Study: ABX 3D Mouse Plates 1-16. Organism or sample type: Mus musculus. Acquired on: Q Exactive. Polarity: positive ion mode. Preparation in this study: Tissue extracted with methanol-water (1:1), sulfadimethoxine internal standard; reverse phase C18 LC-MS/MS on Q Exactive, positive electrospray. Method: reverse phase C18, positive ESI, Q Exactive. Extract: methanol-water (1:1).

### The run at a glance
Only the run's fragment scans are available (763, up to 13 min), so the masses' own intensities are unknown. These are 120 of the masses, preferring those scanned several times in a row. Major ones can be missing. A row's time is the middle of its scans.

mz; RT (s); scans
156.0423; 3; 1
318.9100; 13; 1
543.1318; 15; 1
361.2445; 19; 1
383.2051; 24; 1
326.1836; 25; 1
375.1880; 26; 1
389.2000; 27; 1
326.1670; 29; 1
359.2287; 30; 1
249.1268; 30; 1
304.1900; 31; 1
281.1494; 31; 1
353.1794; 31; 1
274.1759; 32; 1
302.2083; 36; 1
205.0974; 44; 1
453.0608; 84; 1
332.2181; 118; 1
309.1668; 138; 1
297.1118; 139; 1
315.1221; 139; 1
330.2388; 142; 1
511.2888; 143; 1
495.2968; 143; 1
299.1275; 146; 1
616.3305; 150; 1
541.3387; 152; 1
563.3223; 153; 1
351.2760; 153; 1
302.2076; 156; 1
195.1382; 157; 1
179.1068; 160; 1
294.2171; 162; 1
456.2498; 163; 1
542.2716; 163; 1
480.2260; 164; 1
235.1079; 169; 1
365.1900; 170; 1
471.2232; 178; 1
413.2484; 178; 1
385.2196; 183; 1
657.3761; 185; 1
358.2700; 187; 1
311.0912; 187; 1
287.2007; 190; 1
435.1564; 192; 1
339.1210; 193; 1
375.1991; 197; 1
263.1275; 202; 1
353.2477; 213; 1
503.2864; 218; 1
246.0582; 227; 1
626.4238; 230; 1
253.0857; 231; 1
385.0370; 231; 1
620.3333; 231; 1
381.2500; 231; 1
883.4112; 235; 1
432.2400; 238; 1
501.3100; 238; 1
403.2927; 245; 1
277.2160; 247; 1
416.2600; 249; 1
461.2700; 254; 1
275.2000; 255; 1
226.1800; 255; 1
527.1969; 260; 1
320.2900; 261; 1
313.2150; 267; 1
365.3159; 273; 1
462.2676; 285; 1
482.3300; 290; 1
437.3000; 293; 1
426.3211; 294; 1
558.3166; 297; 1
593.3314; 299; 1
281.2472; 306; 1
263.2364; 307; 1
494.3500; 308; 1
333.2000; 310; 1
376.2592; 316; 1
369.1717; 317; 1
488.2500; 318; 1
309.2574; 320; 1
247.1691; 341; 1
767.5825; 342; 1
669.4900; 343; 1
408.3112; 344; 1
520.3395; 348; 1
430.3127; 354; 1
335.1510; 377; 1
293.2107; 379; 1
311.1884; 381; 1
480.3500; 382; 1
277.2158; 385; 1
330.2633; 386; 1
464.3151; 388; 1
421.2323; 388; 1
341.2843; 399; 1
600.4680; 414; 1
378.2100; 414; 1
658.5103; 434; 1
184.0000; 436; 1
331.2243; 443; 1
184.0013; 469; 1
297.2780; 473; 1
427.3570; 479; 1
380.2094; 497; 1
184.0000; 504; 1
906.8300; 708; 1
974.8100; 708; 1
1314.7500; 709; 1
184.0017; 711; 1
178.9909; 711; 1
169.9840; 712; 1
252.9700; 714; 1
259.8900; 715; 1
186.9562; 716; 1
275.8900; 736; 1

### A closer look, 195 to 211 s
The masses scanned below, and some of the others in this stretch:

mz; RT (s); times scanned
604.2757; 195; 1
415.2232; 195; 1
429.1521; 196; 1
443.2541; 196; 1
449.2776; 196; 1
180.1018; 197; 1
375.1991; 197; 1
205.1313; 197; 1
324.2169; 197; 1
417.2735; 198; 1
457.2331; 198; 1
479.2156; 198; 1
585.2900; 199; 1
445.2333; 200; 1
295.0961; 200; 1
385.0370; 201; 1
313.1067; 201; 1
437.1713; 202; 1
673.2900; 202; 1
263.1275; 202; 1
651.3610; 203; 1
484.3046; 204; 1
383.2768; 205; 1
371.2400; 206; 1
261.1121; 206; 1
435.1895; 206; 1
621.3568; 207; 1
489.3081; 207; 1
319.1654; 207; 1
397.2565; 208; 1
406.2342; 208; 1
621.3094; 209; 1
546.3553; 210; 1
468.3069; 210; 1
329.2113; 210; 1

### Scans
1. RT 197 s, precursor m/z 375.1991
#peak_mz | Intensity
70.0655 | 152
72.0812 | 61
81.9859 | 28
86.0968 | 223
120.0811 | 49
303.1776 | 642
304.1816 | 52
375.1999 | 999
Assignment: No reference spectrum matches. No formula scored well. Small ions: 120.0811 C8H10N+, 86.0968 C5H12N+, 72.0812 C4H10N+, 70.0655 C4H8N+. Commonly read as 86.0968 (leucine or isoleucine immonium), 70.0655 (proline immonium), though other structures fit.

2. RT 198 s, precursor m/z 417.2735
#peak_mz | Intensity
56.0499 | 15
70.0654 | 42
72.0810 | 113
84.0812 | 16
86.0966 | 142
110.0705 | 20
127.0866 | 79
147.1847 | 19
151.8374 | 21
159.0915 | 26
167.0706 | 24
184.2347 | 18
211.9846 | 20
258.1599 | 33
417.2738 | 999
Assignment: Best ion formula, uncertain: C22H38N2NaO4+. Another ion of the same compound would help confirm this.
Peak formulas, by exact mass:
  56.0499: C3H6N+
  70.0654: C4H8N+
  72.0810: C4H10N+
  84.0812: C5H10N+
  86.0966: C5H12N+
  127.0866: C6H11N2O+
  159.0915: C10H11N2+
  167.0706: C9H11O3+
  258.1599: C15H23NaO2+•
  417.2738: precursor

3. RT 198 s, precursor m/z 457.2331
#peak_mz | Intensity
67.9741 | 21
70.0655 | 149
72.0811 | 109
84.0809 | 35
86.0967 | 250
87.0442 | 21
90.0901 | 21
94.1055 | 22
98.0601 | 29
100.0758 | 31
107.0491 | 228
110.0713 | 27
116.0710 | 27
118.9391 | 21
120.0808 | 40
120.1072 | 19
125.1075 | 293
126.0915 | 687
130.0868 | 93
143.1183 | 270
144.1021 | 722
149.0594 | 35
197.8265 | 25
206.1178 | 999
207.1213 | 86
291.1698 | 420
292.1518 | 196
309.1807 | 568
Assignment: Best ion formula, uncertain: C25H33N2O6+.
Possible structures for C25H32N2O6 [M+H]+ (probability):
  12% O=C(O)CCCN(CCCNC(=O)CCc1ccc(O)cc1)C(=O)CCc1ccc(O)cc1 (in silico)
  88% not listed
Peak formulas, by exact mass:
  70.0655: C4H8N+
  72.0811: C4H10N+
  86.0967: C5H12N+
  107.0491: C7H7O+
  120.0808: C8H10N+
  125.1075: C7H13N2+
  126.0915: C7H12NO+
  130.0868: C6H12NO2+
  143.1183: C7H15N2O+
  144.1021: C7H14NO2+
  206.1178: C12H16NO2+
  291.1698: C16H23N2O3+ (C9H10O3 lost)
  309.1807: C16H25N2O4+ (C9H8O2 lost)

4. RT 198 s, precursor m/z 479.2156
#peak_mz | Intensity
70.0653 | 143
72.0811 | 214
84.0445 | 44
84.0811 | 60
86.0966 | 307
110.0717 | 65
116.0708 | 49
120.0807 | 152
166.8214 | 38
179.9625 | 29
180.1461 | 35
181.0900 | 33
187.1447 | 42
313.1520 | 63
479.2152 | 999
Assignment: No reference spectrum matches. No formula scored well. Small ions: 120.0807 C8H10N+, 116.0708 C5H10NO2+, 86.0966 C5H12N+, 84.0811 C5H10N+, 84.0445 C4H6NO+, 72.0811 C4H10N+, 70.0653 C4H8N+. Commonly read as 120.0807 (phenylalanine immonium), 86.0966 (leucine or isoleucine immonium), 84.0811 (lysine or pipecolate immonium), though other structures fit.

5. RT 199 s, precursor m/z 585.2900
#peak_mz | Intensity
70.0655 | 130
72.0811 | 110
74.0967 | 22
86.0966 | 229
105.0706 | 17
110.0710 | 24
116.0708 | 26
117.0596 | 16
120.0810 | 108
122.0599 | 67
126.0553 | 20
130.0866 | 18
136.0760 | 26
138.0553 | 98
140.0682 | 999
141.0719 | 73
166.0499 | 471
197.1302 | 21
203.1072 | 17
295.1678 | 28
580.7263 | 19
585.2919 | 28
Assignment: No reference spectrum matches. No formula scored well. Small ions: 138.0553 C7H8NO2+, 120.0810 C8H10N+, 86.0966 C5H12N+, 72.0811 C4H10N+, 70.0655 C4H8N+. Commonly read as 86.0966 (leucine or isoleucine immonium), though other structures fit.

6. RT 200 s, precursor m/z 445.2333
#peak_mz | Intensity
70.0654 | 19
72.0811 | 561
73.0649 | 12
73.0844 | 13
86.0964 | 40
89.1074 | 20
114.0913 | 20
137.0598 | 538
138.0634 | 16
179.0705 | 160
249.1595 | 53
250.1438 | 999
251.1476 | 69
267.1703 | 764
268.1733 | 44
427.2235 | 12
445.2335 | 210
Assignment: [M+H]+ of C24H32N2O6; best candidate, uncertain: JBIR-94, COc1cc(CCC(=O)NCCCCNC(=O)CCc2ccc(O)c(OC)c2)ccc1O.
Possible structures for C24H32N2O6 [M+H]+ (probability):
  70% JBIR-94, COc1cc(CCC(=O)NCCCCNC(=O)CCc2ccc(O)c(OC)c2)ccc1O
  30% not listed
Peak formulas, by exact mass:
  72.0811: C4H10N+
  86.0964: C5H12N+
  137.0598: C8H9O2+
  179.0705: C10H11O3+
  249.1595: C14H21N2O2+ (C10H12O4 lost)
  250.1438: C14H20NO3+ (C10H13NO3 lost)
  267.1703: C14H23N2O3+ (C10H10O3 lost)
  445.2335: precursor

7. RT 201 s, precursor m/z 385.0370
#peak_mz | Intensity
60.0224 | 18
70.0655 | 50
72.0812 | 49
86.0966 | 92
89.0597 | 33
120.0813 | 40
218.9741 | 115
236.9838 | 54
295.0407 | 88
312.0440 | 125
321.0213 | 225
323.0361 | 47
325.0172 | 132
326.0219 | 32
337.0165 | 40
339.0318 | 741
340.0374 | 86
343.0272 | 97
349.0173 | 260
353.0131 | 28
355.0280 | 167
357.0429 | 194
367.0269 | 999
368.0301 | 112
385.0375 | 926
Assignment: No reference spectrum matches. Candidate ion formulas, none certain: C11H17N2O9S2+, score 0.37. Neutral losses: H2O to 367.0269, 2 H2O to 349.0173, CH2O2 to 339.0318, CH2O2 + H2O to 321.0213. Small ions: 86.0966 C5H12N+, 70.0655 C4H8N+.

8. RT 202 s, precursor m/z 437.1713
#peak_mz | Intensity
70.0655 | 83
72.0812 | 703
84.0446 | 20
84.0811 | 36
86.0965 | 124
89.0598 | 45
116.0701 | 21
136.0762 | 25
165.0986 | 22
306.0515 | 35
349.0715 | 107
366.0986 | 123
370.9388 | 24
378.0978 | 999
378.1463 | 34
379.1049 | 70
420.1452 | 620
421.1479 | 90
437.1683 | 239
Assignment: Best ion formula, uncertain: C24H25N2O6+.
Peak formulas, by exact mass:
  70.0655: C4H8N+
  72.0812: C4H10N+
  86.0965: C5H12N+
  349.0715: C20H13O6+ (C4H12N2 lost)
  366.0986: C20H16NO6+ (C4H9N lost)
  378.0978: C21H16NO6+ (C3H9N lost)
  420.1452: C24H22NO6+ (NH3 lost)
  437.1683: precursor

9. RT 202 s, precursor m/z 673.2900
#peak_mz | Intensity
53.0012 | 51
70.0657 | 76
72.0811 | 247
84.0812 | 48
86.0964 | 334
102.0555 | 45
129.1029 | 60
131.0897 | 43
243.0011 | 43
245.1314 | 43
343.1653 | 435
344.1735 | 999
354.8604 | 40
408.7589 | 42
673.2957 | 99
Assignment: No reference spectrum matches. No formula scored well. Small ions: 129.1029 C6H13N2O+, 86.0964 C5H12N+, 72.0811 C4H10N+, 70.0657 C4H8N+. Commonly read as 86.0964 (leucine or isoleucine immonium), though other structures fit.

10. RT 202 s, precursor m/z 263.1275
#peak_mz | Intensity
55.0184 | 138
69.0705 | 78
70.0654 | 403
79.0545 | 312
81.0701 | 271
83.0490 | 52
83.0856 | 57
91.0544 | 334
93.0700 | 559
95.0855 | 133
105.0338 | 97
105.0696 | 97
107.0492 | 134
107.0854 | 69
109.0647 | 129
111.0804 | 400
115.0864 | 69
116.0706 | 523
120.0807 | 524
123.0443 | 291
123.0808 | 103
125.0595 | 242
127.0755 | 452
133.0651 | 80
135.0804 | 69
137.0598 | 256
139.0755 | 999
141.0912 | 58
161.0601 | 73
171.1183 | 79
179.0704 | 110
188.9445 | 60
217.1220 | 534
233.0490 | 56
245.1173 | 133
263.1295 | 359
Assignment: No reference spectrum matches. No formula scored well. Neutral losses: H2O to 245.1173, CH2O2 to 217.1220. Small ions: 141.0912 C8H13O2+, 135.0804 C9H11O+, 127.0755 C7H11O2+, 123.0808 C8H11O+, 123.0443 C7H7O2+, 120.0807 C8H10N+, 116.0706 C5H10NO2+, 115.0864 C5H11N2O+, 111.0804 C7H11O+, 109.0647 C7H9O+, 107.0854 C8H11+, 107.0492 C7H7O+, 105.0696 C8H9+, 95.0855 C7H11+, 93.0700 C7H9+, 91.0544 C7H7+, 83.0856 C6H11+, 83.0490 C5H7O+, 81.0701 C6H9+, 79.0545 C6H7+, 70.0654 C4H8N+, 69.0705 C5H9+, 55.0184 C3H3O+. Commonly read as 120.0807 (phenylalanine immonium), 91.0544 (benzyl or tropylium), 70.0654 (proline immonium), though other structures fit.

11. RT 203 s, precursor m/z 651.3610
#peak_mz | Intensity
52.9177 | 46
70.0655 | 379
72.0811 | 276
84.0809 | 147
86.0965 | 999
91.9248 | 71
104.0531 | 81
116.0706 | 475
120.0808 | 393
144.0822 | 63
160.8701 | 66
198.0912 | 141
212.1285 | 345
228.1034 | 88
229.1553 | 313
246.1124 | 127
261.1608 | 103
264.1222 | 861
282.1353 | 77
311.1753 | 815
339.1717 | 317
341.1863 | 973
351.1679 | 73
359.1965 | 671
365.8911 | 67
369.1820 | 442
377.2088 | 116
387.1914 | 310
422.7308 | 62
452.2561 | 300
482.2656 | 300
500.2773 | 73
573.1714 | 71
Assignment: Best ion formula, uncertain: C32H51N4O10+.
Peak formulas, by exact mass:
  70.0655: C4H8N+
  72.0811: C4H10N+
  84.0809: C5H10N+
  86.0965: C5H12N+
  116.0706: C5H10NO2+
  120.0808: C8H10N+
  198.0912: C13H12NO+
  212.1285: C11H18NO3+
  229.1553: C11H21N2O3+
  246.1124: C14H16NO3+
  261.1608: C15H21N2O2+
  311.1753: C19H23N2O2+
  339.1717: C20H23N2O3+
  341.1863: C20H25N2O3+
  359.1965: C20H27N2O4+
  369.1820: C21H25N2O4+
  377.2088: C20H29N2O5+
  387.1914: C21H27N2O5+
  452.2561: C28H36O5+•
  482.2656: C29H38O6+•
  500.2773: C27H38N3O6+ (C5H13NO4 lost)

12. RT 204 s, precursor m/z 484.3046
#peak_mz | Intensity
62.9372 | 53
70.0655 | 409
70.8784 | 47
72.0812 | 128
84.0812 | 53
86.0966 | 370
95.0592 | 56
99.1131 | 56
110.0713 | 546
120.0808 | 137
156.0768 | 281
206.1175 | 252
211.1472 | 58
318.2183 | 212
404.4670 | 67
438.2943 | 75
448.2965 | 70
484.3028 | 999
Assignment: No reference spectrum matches. No formula scored well. Small ions: 156.0768 C6H10N3O2+, 120.0808 C8H10N+, 110.0713 C5H8N3+, 86.0966 C5H12N+, 84.0812 C5H10N+, 72.0812 C4H10N+, 70.0655 C4H8N+. Commonly read as 120.0808 (phenylalanine immonium), 110.0713 (histidine immonium), 86.0966 (leucine or isoleucine immonium), though other structures fit.

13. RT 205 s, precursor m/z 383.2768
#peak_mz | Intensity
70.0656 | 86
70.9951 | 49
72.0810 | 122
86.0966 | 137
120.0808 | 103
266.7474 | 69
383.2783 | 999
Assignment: Best ion formula, uncertain: C18H35N6O3+. Another ion of the same compound would help confirm this.
Peak formulas, by exact mass:
  70.0656: C4H8N+
  72.0810: C4H10N+
  86.0966: C5H12N+
  120.0808: C8H10N+
  383.2783: precursor

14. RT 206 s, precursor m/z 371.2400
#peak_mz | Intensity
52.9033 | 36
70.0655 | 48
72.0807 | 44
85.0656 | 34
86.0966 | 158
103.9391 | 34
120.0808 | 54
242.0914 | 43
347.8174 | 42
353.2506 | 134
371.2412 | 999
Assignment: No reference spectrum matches. No formula scored well. Small ions: 120.0808 C8H10N+, 86.0966 C5H12N+, 85.0656 C5H9O+, 72.0807 C4H10N+, 70.0655 C4H8N+. Commonly read as 120.0808 (phenylalanine immonium), 86.0966 (leucine or isoleucine immonium), 70.0655 (proline immonium), though other structures fit.

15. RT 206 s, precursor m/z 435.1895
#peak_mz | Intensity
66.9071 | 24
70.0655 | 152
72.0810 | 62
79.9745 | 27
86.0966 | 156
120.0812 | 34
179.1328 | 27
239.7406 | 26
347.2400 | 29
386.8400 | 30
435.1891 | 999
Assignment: Ion C23H28N2NaO5+, likely [M+Na]+ of C23H28N2O5; structure open. Another ion of the same compound would help confirm this.
Peak formulas, by exact mass:
  70.0655: C4H8N+
  72.0810: C4H10N+
  86.0966: C5H12N+
  120.0812: C8H10N+
  435.1891: precursor

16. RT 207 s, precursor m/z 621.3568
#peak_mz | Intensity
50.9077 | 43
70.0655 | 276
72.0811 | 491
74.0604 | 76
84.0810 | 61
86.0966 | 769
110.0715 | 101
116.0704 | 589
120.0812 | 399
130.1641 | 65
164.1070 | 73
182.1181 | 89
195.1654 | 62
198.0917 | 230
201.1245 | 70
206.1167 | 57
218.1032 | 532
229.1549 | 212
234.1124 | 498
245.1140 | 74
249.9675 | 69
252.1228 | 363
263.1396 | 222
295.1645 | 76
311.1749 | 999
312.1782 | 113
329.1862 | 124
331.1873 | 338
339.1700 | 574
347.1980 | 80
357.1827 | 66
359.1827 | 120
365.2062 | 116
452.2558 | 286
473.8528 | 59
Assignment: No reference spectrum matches. No formula scored well. Small ions: 164.1070 C10H14NO+, 120.0812 C8H10N+, 116.0704 C5H10NO2+, 110.0715 C5H8N3+, 86.0966 C5H12N+, 84.0810 C5H10N+, 74.0604 C3H8NO+, 72.0811 C4H10N+, 70.0655 C4H8N+. Commonly read as 120.0812 (phenylalanine immonium), 86.0966 (leucine or isoleucine immonium), 70.0655 (proline immonium), though other structures fit.

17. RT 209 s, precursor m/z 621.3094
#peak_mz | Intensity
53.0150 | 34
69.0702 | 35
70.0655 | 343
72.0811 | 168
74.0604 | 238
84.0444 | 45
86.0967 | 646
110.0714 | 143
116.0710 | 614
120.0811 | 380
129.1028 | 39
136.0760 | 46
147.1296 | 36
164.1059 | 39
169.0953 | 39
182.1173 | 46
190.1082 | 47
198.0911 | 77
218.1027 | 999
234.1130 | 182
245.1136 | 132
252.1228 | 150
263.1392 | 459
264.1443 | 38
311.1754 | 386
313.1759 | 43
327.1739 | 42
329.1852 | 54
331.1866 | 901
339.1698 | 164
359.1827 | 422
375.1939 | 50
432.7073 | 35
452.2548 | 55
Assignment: Best ion formula, uncertain: C30H45N4O10+.
Peak formulas, by exact mass:
  70.0655: C4H8N+
  72.0811: C4H10N+
  74.0604: C3H8NO+
  84.0444: C4H6NO+
  86.0967: C5H12N+
  110.0714: C5H8N3+
  116.0710: C5H10NO2+
  120.0811: C8H10N+
  136.0760: C8H10NO+
  182.1173: C10H16NO2+
  190.1082: C8H16NO4+
  198.0911: C13H12NO+
  218.1027: C9H16NO5+
  234.1130: C13H16NO3+
  245.1136: C10H17N2O5+
  252.1228: C13H18NO4+
  263.1392: C14H19N2O3+
  311.1754: C19H23N2O2+
  313.1759: C15H25N2O5+
  327.1739: C24H23O+
  329.1852: C19H25N2O3+
  331.1866: C15H27N2O6+
  339.1698: C20H23N2O3+
  359.1827: C16H27N2O7+
  452.2548: C26H34N3O4+ (C4H11NO6 lost)

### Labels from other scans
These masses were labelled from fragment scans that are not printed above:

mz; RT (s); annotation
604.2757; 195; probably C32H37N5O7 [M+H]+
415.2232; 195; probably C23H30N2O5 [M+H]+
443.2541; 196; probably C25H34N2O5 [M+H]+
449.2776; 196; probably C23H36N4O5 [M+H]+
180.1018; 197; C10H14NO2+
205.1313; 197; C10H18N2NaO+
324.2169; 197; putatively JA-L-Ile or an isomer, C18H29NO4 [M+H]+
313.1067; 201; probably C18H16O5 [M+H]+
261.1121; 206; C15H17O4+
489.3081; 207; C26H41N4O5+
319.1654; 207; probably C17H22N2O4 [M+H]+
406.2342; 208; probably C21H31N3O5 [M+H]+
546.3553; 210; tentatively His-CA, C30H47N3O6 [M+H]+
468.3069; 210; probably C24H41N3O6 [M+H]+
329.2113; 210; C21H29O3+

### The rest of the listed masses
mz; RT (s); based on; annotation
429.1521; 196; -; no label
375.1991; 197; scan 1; no label
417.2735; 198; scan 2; tentatively C22H38N2NaO4+
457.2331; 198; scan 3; tentatively C25H33N2O6+
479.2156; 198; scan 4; no label
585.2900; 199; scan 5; no label
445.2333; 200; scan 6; tentatively JBIR-94, C24H32N2O6 [M+H]+
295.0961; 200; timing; probably [M+H-H2O]+ of the molecule that gives 313.1067 (C18H16O5)
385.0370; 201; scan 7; no label
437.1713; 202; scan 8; tentatively C24H25N2O6+
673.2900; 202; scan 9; no label
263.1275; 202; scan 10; no label
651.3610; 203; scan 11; tentatively C32H51N4O10+
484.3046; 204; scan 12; no label
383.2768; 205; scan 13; tentatively C18H35N6O3+
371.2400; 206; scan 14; no label
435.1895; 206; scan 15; probably C23H28N2O5 [M+Na]+
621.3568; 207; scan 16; no label
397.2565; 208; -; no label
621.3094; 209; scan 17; tentatively C30H45N4O10+

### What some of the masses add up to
- At 201 s, 2 masses probably come from one molecule, C18H16O5: 313.1067 [M+H]+ and 295.0961 [M+H-H2O]+.